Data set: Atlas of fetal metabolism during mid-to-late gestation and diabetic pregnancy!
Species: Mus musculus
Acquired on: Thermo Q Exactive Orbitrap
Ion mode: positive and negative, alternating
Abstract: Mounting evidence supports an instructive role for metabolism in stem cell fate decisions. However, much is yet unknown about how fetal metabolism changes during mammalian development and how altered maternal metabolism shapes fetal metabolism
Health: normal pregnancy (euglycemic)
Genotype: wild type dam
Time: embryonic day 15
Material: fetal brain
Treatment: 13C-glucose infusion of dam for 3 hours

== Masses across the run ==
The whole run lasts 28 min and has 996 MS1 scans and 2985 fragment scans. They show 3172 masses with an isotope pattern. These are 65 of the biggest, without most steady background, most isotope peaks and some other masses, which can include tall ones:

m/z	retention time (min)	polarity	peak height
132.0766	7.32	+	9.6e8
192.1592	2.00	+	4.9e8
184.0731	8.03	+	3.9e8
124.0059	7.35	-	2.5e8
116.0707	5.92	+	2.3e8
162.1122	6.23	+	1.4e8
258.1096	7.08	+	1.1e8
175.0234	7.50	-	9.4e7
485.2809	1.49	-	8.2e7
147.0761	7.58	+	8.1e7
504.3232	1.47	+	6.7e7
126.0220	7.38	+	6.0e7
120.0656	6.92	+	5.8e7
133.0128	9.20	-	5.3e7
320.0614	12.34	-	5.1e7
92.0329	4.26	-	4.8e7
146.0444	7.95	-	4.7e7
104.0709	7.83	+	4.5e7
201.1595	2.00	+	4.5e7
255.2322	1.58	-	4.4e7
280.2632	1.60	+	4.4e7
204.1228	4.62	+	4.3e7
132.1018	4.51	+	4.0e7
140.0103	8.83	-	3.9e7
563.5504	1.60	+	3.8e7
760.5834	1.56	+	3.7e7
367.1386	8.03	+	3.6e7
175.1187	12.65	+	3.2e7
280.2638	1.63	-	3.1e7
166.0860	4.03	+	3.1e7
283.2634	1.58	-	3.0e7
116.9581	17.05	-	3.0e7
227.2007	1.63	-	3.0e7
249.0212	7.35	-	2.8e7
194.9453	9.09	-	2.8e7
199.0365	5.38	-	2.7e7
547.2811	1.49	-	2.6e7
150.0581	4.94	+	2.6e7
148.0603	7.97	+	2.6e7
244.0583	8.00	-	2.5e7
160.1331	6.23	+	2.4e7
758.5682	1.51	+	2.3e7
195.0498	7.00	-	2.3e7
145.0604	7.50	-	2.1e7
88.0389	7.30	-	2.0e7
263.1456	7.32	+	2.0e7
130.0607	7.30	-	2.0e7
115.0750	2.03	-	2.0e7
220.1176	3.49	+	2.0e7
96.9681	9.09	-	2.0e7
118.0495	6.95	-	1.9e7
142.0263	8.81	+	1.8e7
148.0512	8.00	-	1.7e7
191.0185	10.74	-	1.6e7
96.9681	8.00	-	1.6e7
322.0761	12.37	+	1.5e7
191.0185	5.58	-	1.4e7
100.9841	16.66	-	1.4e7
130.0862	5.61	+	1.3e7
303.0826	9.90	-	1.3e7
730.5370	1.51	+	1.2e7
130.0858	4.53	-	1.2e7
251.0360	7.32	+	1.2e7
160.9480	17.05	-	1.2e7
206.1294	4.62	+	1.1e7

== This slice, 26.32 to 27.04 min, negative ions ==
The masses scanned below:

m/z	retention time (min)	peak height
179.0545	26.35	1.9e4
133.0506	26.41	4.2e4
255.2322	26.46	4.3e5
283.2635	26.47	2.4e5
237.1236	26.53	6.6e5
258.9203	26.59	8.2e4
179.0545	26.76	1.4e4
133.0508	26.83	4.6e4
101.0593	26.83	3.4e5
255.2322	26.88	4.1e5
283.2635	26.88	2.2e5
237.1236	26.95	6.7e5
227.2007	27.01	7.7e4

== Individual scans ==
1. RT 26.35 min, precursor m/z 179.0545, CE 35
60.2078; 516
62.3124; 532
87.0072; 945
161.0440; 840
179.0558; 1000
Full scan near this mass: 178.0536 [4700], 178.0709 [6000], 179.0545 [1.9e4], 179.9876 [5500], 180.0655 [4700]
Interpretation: Best ion formula, uncertain: C6H11O6-. Another ion of the same compound would help confirm this. Much of the strong signal is not assigned to this ion.

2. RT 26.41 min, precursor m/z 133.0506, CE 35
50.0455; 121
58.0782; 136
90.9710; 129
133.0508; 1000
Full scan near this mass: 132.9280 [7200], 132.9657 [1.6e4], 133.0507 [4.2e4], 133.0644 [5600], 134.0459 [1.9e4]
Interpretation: Best ion formula, uncertain: C5H9O4-.

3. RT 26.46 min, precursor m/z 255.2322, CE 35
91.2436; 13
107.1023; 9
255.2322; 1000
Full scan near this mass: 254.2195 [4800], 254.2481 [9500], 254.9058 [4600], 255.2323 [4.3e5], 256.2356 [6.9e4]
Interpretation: Best ion formula, uncertain: C16H31O2-. This scan alone may not settle the call.

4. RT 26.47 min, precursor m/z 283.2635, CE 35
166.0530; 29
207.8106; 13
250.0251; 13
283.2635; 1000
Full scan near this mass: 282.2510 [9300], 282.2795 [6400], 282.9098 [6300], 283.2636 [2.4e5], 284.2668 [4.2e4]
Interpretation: The ion is C18H35O2-.

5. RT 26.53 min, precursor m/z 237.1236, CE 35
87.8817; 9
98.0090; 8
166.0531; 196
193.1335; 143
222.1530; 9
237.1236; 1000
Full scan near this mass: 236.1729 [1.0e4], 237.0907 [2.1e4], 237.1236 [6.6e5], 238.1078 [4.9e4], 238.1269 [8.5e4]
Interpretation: Best ion formula, uncertain: C12H17N2O3-. This scan alone may not settle the call.

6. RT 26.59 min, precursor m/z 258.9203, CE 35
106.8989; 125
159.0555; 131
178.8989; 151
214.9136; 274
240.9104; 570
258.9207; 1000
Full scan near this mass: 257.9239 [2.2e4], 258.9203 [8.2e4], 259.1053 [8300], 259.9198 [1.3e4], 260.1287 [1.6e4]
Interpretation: Reads as inorganic or metal-containing ion. (p = 0.65)

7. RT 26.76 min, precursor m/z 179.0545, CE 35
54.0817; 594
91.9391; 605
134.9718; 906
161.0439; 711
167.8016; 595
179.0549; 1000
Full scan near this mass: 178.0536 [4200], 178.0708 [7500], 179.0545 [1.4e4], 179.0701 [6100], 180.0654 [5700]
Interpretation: Best ion formula, uncertain: C6H11O6-. Another ion of the same compound would help confirm this. Much of the strong signal is not assigned to this ion.

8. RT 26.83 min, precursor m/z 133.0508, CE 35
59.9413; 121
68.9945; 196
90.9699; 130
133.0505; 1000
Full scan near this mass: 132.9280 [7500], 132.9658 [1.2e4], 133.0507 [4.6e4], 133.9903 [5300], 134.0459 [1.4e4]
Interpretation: Best ion formula, uncertain: C5H9O4-. This scan alone may not settle the call.

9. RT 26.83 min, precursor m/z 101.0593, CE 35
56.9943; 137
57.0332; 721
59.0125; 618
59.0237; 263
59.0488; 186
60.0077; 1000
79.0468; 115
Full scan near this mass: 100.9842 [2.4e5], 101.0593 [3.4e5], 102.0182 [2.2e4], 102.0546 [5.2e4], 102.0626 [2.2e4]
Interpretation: Neutral losses: C2H2O to 59.0488, C3H6 to 59.0125.

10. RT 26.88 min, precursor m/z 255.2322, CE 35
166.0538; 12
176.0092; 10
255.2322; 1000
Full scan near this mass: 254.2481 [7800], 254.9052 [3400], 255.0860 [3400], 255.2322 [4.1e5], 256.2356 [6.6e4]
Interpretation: The ion is C16H31O2-. This scan alone may not settle the call.

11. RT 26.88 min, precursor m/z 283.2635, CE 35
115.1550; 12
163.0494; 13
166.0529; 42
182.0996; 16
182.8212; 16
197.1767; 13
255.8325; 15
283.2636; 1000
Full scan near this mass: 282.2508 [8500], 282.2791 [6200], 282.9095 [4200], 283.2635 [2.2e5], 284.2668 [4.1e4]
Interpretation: Best ion formula, uncertain: C18H35O2-.

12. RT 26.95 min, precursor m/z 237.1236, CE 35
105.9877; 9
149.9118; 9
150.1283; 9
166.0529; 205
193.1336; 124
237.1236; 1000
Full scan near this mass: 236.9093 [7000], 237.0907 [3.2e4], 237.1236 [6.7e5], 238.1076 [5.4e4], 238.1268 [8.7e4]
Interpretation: Best ion formula, uncertain: C12H17N2O3-.

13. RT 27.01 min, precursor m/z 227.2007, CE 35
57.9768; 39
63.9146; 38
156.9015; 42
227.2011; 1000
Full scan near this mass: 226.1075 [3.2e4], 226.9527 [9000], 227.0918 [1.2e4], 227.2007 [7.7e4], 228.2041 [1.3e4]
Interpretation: Best ion formula, uncertain: C14H27O2-.

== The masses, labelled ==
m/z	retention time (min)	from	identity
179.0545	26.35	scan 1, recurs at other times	tentatively C6H11O6- (the spectrum may be mixed) (perhaps background, or a peak's tail)
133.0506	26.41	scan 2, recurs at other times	tentatively C5H9O4- (perhaps background, or a peak's tail)
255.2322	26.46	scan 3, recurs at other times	tentatively C16H31O2- (perhaps background, or a peak's tail)
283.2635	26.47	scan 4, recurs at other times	probably C18H35O2- (perhaps background, or a peak's tail)
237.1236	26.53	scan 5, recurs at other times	tentatively C12H17N2O3- (perhaps background, or a peak's tail)
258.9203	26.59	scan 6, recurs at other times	probably an inorganic or metal-containing ion (perhaps background, or a peak's tail)
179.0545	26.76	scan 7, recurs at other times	tentatively C6H11O6- (the spectrum may be mixed) (perhaps background, or a peak's tail)
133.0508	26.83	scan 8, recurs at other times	tentatively C5H9O4- (perhaps background, or a peak's tail)
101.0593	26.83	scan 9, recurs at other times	not assigned (perhaps background, or a peak's tail)
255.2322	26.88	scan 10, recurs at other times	probably C16H31O2- (perhaps background, or a peak's tail)
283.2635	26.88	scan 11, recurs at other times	tentatively C18H35O2- (perhaps background, or a peak's tail)
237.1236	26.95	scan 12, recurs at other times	tentatively C12H17N2O3- (perhaps background, or a peak's tail)
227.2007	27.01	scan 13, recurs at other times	tentatively C14H27O2- (perhaps background, or a peak's tail)